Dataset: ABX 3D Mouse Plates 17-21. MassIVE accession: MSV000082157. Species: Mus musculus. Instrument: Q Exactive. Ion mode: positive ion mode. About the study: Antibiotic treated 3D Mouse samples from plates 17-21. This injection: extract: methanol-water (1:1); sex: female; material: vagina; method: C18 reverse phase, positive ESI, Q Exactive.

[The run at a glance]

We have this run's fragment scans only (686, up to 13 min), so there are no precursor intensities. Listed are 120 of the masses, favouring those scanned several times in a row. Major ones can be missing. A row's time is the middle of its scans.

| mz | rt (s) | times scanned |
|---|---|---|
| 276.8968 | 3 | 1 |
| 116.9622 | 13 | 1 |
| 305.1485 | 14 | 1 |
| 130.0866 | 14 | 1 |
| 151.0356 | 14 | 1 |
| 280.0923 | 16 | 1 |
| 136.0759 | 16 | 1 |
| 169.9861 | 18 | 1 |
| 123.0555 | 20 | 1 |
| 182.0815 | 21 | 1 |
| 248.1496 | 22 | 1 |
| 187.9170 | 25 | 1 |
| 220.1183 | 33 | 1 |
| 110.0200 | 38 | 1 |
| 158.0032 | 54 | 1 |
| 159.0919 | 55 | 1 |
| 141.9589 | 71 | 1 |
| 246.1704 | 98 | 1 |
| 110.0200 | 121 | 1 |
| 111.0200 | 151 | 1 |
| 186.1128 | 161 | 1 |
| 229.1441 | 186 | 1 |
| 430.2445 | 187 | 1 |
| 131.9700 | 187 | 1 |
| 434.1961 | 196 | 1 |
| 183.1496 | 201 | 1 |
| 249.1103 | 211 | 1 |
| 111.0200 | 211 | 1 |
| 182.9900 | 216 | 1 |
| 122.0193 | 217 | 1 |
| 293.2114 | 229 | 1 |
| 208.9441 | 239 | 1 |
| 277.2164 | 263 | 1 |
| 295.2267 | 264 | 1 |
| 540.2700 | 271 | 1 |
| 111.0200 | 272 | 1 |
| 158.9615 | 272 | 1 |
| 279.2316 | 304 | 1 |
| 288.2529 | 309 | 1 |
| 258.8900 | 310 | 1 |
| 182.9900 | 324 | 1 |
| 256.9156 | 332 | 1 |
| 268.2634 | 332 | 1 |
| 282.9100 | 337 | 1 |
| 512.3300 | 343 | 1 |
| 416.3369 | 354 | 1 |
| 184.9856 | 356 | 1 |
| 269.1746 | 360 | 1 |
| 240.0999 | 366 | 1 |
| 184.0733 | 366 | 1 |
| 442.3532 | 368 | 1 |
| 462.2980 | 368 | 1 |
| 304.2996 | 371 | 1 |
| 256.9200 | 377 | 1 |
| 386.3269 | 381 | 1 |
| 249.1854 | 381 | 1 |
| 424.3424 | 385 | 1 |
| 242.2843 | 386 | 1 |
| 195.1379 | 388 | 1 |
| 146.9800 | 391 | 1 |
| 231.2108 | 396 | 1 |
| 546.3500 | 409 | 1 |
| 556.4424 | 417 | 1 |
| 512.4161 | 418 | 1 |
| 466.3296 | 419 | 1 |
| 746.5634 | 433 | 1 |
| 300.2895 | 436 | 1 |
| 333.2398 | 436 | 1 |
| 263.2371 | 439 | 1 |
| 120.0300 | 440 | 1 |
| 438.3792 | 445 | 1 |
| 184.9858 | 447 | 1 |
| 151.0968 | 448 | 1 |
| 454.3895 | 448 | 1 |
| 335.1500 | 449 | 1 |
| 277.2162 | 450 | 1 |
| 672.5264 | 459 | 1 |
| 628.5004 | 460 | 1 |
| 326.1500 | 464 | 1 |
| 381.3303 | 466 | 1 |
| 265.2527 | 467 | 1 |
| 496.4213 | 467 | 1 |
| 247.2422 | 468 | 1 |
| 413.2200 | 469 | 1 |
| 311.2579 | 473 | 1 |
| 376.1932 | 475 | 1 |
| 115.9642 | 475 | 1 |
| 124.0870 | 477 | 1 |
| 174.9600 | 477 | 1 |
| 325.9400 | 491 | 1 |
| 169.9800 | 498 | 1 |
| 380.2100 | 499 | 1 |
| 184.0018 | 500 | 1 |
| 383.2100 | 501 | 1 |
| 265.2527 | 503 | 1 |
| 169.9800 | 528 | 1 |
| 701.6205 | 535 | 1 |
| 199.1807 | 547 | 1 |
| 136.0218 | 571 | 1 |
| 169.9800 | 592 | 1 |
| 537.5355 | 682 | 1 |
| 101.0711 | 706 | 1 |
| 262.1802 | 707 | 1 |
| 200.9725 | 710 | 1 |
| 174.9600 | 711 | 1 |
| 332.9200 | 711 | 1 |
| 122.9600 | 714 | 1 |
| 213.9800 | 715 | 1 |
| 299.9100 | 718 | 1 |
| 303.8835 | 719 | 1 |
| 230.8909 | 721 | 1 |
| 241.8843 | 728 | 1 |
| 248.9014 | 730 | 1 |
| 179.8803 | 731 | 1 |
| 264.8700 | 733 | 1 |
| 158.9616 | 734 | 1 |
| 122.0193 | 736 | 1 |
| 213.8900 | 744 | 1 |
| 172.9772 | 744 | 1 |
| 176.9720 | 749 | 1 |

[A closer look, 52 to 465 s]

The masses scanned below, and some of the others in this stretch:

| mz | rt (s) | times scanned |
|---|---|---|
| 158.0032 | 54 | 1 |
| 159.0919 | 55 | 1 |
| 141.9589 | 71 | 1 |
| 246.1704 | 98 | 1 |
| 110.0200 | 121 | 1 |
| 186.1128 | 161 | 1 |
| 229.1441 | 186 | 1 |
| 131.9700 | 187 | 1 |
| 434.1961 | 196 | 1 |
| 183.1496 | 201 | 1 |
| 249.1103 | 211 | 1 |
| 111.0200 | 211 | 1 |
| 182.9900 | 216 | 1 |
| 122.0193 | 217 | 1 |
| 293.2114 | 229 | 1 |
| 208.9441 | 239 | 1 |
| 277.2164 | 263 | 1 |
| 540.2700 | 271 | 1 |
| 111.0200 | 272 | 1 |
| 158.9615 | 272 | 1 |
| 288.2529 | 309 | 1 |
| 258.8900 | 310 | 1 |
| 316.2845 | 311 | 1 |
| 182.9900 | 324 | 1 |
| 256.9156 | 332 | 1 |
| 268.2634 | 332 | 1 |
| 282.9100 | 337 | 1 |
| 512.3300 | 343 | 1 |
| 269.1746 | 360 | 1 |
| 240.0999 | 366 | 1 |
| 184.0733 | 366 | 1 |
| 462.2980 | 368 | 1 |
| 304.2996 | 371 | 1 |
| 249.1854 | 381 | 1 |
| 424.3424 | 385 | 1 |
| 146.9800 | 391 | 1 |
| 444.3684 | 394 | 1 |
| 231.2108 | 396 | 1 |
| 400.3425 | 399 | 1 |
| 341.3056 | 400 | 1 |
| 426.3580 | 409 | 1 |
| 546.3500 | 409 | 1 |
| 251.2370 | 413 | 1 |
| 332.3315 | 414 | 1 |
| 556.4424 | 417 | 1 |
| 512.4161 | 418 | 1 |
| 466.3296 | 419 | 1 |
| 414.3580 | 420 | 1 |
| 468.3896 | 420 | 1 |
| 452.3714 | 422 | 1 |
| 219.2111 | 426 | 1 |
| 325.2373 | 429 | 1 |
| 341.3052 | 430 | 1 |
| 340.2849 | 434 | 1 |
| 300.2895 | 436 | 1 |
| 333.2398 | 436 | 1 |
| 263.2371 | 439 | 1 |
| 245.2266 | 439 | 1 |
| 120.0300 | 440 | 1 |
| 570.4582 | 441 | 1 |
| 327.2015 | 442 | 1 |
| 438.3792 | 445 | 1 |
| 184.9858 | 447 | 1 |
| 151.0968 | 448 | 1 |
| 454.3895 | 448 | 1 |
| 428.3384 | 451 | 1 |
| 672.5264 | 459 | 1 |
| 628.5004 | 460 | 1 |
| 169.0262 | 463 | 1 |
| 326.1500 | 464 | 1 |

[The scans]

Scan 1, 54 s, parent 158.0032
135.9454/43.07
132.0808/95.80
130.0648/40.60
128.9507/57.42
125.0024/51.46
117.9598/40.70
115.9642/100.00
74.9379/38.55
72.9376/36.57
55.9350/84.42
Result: Reads as inorganic or metal-containing ion. Confidence 0.80.

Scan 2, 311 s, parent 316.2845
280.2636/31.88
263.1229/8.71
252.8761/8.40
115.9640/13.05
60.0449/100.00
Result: Ion C18H38NO3+, likely [M+H]+ of C18H37NO3; structure open. Confidence 0.73.
Peak formulas, by exact mass: 60.0449 = C2H6NO+ | 280.2636 = C18H34NO+ (loss of 2 H2O)

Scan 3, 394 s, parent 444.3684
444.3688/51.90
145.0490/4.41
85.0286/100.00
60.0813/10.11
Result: Lipid: CAR 18:0;O (C25H49NO5, [M+H]+). Only the carbons, unsaturation and extra oxygens of the chain are known.
Peak formulas, by exact mass: 60.0813 = C3H10N+ | 85.0286 = C4H5O2+ | 145.0490 = C6H9O4+ | 444.3688 = precursor

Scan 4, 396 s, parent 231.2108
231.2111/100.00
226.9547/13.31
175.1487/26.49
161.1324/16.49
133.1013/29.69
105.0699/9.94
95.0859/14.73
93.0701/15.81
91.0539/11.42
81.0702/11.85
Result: Ion formula C17H27+; adduct and structure open. Confidence 0.99.
Peak formulas, by exact mass: 81.0702 = C6H9+ (loss of C11H18) | 91.0539 = C7H7+ (loss of C10H20) | 93.0701 = C7H9+ (loss of C10H18) | 95.0859 = C7H11+ (loss of C10H16) | 105.0699 = C8H9+ (loss of C9H18) | 133.1013 = C10H13+ (loss of C7H14) | 161.1324 = C12H17+ (loss of C5H10) | 175.1487 = C13H19+ (loss of C4H8) | 231.2111 = precursor

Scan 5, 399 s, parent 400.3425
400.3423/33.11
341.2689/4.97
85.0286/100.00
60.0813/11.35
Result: Ion formula C23H46NO4+; adduct and structure open. Confidence 1.00.
Peak formulas, by exact mass: 60.0813 = C3H10N+ | 85.0286 = C4H5O2+ | 341.2689 = C20H37O4+ (loss of C3H9N) | 400.3423 = precursor

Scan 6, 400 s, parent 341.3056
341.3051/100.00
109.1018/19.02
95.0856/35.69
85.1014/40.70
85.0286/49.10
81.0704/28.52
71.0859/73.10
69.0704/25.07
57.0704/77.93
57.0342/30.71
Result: Ion formula C21H41O3+; adduct and structure open. Confidence 1.00. Class: Glycerolipids.
Peak formulas, by exact mass: 57.0342 = C3H5O+ | 57.0704 = C4H9+ | 69.0704 = C5H9+ | 71.0859 = C5H11+ | 81.0704 = C6H9+ | 85.0286 = C4H5O2+ | 85.1014 = C6H13+ | 95.0856 = C7H11+ | 109.1018 = C8H13+ | 341.3051 = precursor

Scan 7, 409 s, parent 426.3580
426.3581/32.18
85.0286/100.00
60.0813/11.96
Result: Ion formula C25H48NO4+; adduct and structure open. Confidence 1.00. Class: Fatty Acyls.
Peak formulas, by exact mass: 60.0813 = C3H10N+ | 85.0286 = C4H5O2+ | 426.3581 = precursor

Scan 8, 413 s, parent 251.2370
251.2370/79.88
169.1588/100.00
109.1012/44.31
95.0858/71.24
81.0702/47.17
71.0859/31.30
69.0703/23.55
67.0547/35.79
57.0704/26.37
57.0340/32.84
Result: Ion formula C17H31O+; adduct and structure open. Confidence 1.00. Class: Organooxygen compounds.
Peak formulas, by exact mass: 57.0340 = C3H5O+ (loss of C14H26) | 57.0704 = C4H9+ (loss of C13H22O) | 67.0547 = C5H7+ (loss of C12H24O) | 69.0703 = C5H9+ (loss of C12H22O) | 71.0859 = C5H11+ (loss of C12H20O) | 81.0702 = C6H9+ (loss of C11H22O) | 95.0858 = C7H11+ (loss of C10H20O) | 109.1012 = C8H13+ (loss of C9H18O) | 169.1588 = C11H21O+ (loss of C6H10) | 251.2370 = precursor

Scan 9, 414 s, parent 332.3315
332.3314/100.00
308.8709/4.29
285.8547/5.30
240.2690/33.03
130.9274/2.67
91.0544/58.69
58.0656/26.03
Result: Ion formula C23H42N+; adduct and structure open. Confidence 1.00.
Peak formulas, by exact mass: 58.0656 = C3H8N+ | 91.0544 = C7H7+ | 240.2690 = C16H34N+ (loss of C7H8) | 332.3314 = precursor

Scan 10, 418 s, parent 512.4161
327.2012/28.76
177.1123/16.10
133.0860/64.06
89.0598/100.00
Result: Ion C26H58NO8+, likely [M+NH4]+ of C26H54O8; structure open. Confidence 0.96. Class: Organooxygen compounds.
Peak formulas, by exact mass: 89.0598 = C4H9O2+ | 133.0860 = C6H13O3+ | 177.1123 = C8H17O4+ | 327.2012 = C14H31O8+ (loss of C12H27N)

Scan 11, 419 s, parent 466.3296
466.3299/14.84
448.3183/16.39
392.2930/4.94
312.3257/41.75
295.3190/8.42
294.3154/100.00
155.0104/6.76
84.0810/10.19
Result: Ion C23H49NO6P+, likely [M+H]+ of C23H48NO6P; structure open. Confidence 0.97. Class: Glycerophospholipids.
Peak formulas, by exact mass: 84.0810 = C5H10N+ | 155.0104 = C3H8O5P+ | 294.3154 = C20H40N+ (loss of C3H9O6P) | 312.3257 = C20H42NO+ (loss of C3H7O5P) | 392.2930 = C20H43NO4P+ (loss of C3H6O2) | 448.3183 = C23H47NO5P+ (loss of H2O) | 466.3299 = precursor
Candidates for C23H48NO6P [M+H]+, with the chance of each: CCCCCCCCC=CCCCCCCCCNCCOP(=O)(O)OCC(O)CO (in silico) (0.09) | none of these (0.91)

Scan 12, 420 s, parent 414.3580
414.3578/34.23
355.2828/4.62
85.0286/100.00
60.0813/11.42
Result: Fragments are those of a acylcarnitine. Mass fits CAR 17:0, C24H47NO4, as [M+H]+.
Peak formulas, by exact mass: 60.0813 = C3H10N+ | 85.0286 = C4H5O2+ | 414.3578 = precursor

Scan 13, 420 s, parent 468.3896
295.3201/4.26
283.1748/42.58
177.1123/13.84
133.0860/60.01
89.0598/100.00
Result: Ion C24H54NO7+, likely [M+NH4]+ of C24H50O7; structure open. Confidence 0.90.
Peak formulas, by exact mass: 283.1748 = C12H27O7+ (loss of C12H27N)
Candidates for C24H50O7 [M+NH4]+, with the chance of each: Hexaethylene glycol monododecyl ether, CCCCCCCCCCCCOCCOCCOCCOCCOCCOCCO (0.15) | CCCCCCCCCCC(C)OCCOCCOCCOCCOCCOCCO (in silico) (0.05) | CCCCCCCC(CCCC)OCCOCCOCCOCCOCCOCCO (0.04) | none of these (0.76)

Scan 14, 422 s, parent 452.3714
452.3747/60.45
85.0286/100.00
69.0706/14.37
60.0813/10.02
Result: Ion formula C27H50NO4+; adduct and structure open. Confidence 0.98. Class: Fatty Acyls.
Peak formulas, by exact mass: 60.0813 = C3H10N+ | 69.0706 = C5H9+ | 85.0286 = C4H5O2+ | 452.3747 = precursor

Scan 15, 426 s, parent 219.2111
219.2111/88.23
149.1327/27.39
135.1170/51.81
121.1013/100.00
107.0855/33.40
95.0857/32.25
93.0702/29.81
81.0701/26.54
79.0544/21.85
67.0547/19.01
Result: Ion formula C16H27+; adduct and structure open. Confidence 1.00.
Peak formulas, by exact mass: 67.0547 = C5H7+ (loss of C11H20) | 79.0544 = C6H7+ (loss of C10H20) | 81.0701 = C6H9+ (loss of C10H18) | 93.0702 = C7H9+ (loss of C9H18) | 95.0857 = C7H11+ (loss of C9H16) | 107.0855 = C8H11+ (loss of C8H16) | 121.1013 = C9H13+ (loss of C7H14) | 135.1170 = C10H15+ (loss of C6H12) | 149.1327 = C11H17+ (loss of C5H10) | 219.2111 = precursor

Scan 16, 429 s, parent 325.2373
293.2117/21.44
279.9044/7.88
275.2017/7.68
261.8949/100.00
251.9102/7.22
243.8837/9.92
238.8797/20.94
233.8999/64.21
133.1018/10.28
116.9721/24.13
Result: Ion formula probably C19H33O4+. This scan alone may not settle the call. Some main peaks are unassigned, so the spectrum may be mixed.

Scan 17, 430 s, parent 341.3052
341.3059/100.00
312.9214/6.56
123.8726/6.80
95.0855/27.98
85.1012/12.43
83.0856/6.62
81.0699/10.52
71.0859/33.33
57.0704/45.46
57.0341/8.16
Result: Ion formula C21H41O3+; adduct and structure open. Confidence 1.00. Class: Glycerolipids.
Peak formulas, by exact mass: 57.0341 = C3H5O+ | 57.0704 = C4H9+ | 71.0859 = C5H11+ | 81.0699 = C6H9+ | 83.0856 = C6H11+ | 85.1012 = C6H13+ | 95.0855 = C7H11+ | 341.3059 = precursor

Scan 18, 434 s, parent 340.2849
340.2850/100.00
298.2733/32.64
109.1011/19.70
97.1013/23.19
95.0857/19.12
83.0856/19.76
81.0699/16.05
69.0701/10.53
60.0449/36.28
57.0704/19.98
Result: Ion formula C20H38NO3+; adduct and structure open. Confidence 1.00.
Peak formulas, by exact mass: 57.0704 = C4H9+ | 60.0449 = C2H6NO+ | 69.0701 = C5H9+ | 81.0699 = C6H9+ | 83.0856 = C6H11+ | 95.0857 = C7H11+ | 97.1013 = C7H13+ | 109.1011 = C8H13+ | 298.2733 = C18H36NO2+ (loss of C2H2O) | 340.2850 = precursor

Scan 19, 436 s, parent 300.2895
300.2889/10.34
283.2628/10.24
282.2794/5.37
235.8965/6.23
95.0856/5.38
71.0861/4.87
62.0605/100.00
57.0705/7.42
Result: Level 2: Palmitoylethanolamide | C18H37NO2 | [M+H]+ | CCCCCCCCCCCCCCCC(=O)NCCO The spectrum does not place double bonds or branches.
Peak formulas, by exact mass: 57.0705 = C4H9+ | 62.0605 = C2H8NO+ | 71.0861 = C5H11+ | 95.0856 = C7H11+ | 282.2794 = C18H36NO+ (loss of H2O) | 283.2628 = C18H35O2+ (loss of NH3) | 300.2889 = precursor

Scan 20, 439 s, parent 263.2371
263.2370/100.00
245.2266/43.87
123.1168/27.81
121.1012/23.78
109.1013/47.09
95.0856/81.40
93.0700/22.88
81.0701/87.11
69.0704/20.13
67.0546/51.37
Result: Ion formula C18H31O+; adduct and structure open. Confidence 1.00. Class: Fatty Acyls.
Peak formulas, by exact mass: 67.0546 = C5H7+ (loss of C13H24O) | 69.0704 = C5H9+ (loss of C13H22O) | 81.0701 = C6H9+ (loss of C12H22O) | 93.0700 = C7H9+ (loss of C11H22O) | 95.0856 = C7H11+ (loss of C11H20O) | 109.1013 = C8H13+ (loss of C10H18O) | 121.1012 = C9H13+ (loss of C9H18O) | 123.1168 = C9H15+ (loss of C9H16O) | 245.2266 = C18H29+ (loss of H2O) | 263.2370 = precursor

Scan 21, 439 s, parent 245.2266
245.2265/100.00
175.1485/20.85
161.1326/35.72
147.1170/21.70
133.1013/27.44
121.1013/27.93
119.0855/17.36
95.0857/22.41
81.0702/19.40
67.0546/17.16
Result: Ion formula C18H29+; adduct and structure open. Confidence 1.00.
Peak formulas, by exact mass: 67.0546 = C5H7+ (loss of C13H22) | 81.0702 = C6H9+ (loss of C12H20) | 95.0857 = C7H11+ (loss of C11H18) | 119.0855 = C9H11+ (loss of C9H18) | 121.1013 = C9H13+ (loss of C9H16) | 133.1013 = C10H13+ (loss of C8H16) | 147.1170 = C11H15+ (loss of C7H14) | 161.1326 = C12H17+ (loss of C6H12) | 175.1485 = C13H19+ (loss of C5H10) | 245.2265 = precursor

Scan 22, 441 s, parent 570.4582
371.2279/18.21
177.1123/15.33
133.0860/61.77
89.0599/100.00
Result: Ion C29H64NO9+, likely [M+NH4]+ of C29H60O9; structure open. Confidence 0.96.
Peak formulas, by exact mass: 89.0599 = C4H9O2+ | 133.0860 = C6H13O3+ | 177.1123 = C8H17O4+ | 371.2279 = C16H35O9+ (loss of C13H29N)
Candidates for C29H60O9 [M+NH4]+, with the chance of each: CCCCCCCCCCCC(C)OCCOCCOCCOCCOCCOCCOCCOCCO (0.26) | CCCCCCCCCCCCCOCCOCCOCCOCCOCCOCCOCCOCCO (0.14) | CCCCCCCCCCC(CC)OCCOCCOCCOCCOCCOCCOCCOCCO (in silico) (0.04) | CCCCCCC(CCCCCC)OCCOCCOCCOCCOCCOCCOCCOCCO (in silico) (0.03) | none of these (0.53)

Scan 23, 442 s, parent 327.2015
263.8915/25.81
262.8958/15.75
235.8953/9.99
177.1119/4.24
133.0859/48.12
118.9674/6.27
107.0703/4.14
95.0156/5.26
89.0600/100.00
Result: [M+H]+ of C14H30O8: heptaethylene glycol, OCCOCCOCCOCCOCCOCCOCCO. Confidence 0.99.
Peak formulas, by exact mass: 89.0600 = C4H9O2+ from *CCOCCO | 107.0703 = C4H11O3+ from *OCCOCCO | 133.0859 = C6H13O3+ from *CCOCCOCCO | 177.1119 = C8H17O4+ from *CCOCCOCCOCCO
Candidates for C14H30O8 [M+H]+, with the chance of each: heptaethylene glycol, OCCOCCOCCOCCOCCOCCOCCO (0.99) | none of these (0.01)

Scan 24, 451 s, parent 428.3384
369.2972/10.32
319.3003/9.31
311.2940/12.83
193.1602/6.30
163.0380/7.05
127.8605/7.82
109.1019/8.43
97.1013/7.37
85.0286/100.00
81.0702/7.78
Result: Ion formula C24H46NO5+; adduct and structure open. Confidence 0.93. Class: Fatty Acyls. This scan alone may not settle the call.
Peak formulas, by exact mass: 81.0702 = C6H9+ | 85.0286 = C4H5O2+ | 97.1013 = C7H13+ | 109.1019 = C8H13+ | 311.2940 = C20H39O2+ (loss of C4H7NO3) | 319.3003 = C22H39O+ (loss of C2H7NO4)

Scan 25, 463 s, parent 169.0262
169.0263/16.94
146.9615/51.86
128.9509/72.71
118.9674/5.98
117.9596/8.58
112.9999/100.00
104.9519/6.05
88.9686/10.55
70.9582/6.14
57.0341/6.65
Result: Ion formula probably C4H10O5P+. The call may need more than this one scan. Some main peaks are unassigned, so the spectrum may be mixed.

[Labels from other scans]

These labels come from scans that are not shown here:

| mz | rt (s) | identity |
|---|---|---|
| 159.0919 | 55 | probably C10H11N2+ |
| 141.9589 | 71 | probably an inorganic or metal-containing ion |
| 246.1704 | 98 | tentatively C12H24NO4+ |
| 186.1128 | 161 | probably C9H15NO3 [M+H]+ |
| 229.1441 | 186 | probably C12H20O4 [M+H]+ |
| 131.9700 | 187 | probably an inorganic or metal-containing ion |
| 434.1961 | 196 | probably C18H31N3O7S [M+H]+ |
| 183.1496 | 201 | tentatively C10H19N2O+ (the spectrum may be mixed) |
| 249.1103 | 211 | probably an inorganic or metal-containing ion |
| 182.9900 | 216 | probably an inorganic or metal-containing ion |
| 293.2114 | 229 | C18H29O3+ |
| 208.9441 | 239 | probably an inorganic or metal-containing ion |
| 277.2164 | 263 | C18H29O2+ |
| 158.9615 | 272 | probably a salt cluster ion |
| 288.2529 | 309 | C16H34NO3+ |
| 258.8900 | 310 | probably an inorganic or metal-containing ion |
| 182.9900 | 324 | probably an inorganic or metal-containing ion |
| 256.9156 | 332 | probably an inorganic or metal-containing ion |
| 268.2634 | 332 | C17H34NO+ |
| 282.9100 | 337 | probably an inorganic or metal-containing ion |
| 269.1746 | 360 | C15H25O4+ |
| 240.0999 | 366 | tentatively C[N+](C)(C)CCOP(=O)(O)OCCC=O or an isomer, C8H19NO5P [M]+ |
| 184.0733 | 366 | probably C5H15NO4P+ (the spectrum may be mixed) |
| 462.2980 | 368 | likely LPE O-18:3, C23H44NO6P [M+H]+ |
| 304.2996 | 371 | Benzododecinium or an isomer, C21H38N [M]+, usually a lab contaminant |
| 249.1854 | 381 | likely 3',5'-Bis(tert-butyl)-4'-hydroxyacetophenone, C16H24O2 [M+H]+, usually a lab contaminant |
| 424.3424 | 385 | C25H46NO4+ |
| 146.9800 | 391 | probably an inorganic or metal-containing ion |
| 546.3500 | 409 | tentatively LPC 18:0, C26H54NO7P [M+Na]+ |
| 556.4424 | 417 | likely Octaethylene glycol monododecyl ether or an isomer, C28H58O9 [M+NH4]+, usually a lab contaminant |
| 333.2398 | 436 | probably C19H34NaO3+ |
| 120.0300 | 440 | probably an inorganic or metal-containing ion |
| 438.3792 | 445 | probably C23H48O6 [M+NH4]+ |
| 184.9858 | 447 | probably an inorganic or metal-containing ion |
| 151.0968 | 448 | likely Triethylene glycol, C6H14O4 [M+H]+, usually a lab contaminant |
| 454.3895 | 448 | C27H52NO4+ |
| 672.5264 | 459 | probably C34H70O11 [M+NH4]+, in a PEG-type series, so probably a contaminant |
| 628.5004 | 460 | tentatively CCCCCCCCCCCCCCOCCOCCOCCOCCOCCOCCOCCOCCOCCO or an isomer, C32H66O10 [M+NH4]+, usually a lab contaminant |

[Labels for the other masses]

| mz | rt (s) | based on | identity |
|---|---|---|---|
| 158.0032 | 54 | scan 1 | probably an inorganic or metal-containing ion |
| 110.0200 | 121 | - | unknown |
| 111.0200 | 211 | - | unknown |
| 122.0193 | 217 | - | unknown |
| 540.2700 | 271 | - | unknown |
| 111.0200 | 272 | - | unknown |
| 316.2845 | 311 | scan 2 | probably C18H37NO3 [M+H]+ |
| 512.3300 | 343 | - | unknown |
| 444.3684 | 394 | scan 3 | CAR 18:0;O, C25H49NO5 [M+H]+ |
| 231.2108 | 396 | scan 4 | C17H27+ |
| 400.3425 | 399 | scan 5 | C23H46NO4+ |
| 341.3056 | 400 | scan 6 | C21H41O3+ |
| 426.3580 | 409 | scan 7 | C25H48NO4+ |
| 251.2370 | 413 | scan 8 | C17H31O+ |
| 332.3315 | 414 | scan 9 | C23H42N+ |
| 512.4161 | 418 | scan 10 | probably C26H54O8 [M+NH4]+, in a PEG-type series, so probably a contaminant |
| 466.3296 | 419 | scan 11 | probably C23H48NO6P [M+H]+ |
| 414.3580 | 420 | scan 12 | CAR 17:0, C24H47NO4 [M+H]+ |
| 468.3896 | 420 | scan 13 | probably C24H50O7 [M+NH4]+, in a PEG-type series, so probably a contaminant |
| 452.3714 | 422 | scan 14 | C27H50NO4+ |
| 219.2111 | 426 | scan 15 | C16H27+ |
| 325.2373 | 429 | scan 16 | tentatively C19H33O4+ (the spectrum may be mixed) |
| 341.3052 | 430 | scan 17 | C21H41O3+ |
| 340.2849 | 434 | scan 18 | C20H38NO3+ |
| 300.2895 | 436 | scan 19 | putatively Palmitoylethanolamide or an isomer, C18H37NO2 [M+H]+ |
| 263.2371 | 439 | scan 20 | C18H31O+ |
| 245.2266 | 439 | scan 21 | C18H29+ |
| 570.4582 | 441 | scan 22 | probably C29H60O9 [M+NH4]+ |
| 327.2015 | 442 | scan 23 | heptaethylene glycol, C14H30O8 [M+H]+, usually a lab contaminant |
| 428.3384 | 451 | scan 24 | probably C24H46NO5+ |
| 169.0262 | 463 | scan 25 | tentatively C4H10O5P+ (the spectrum may be mixed) |
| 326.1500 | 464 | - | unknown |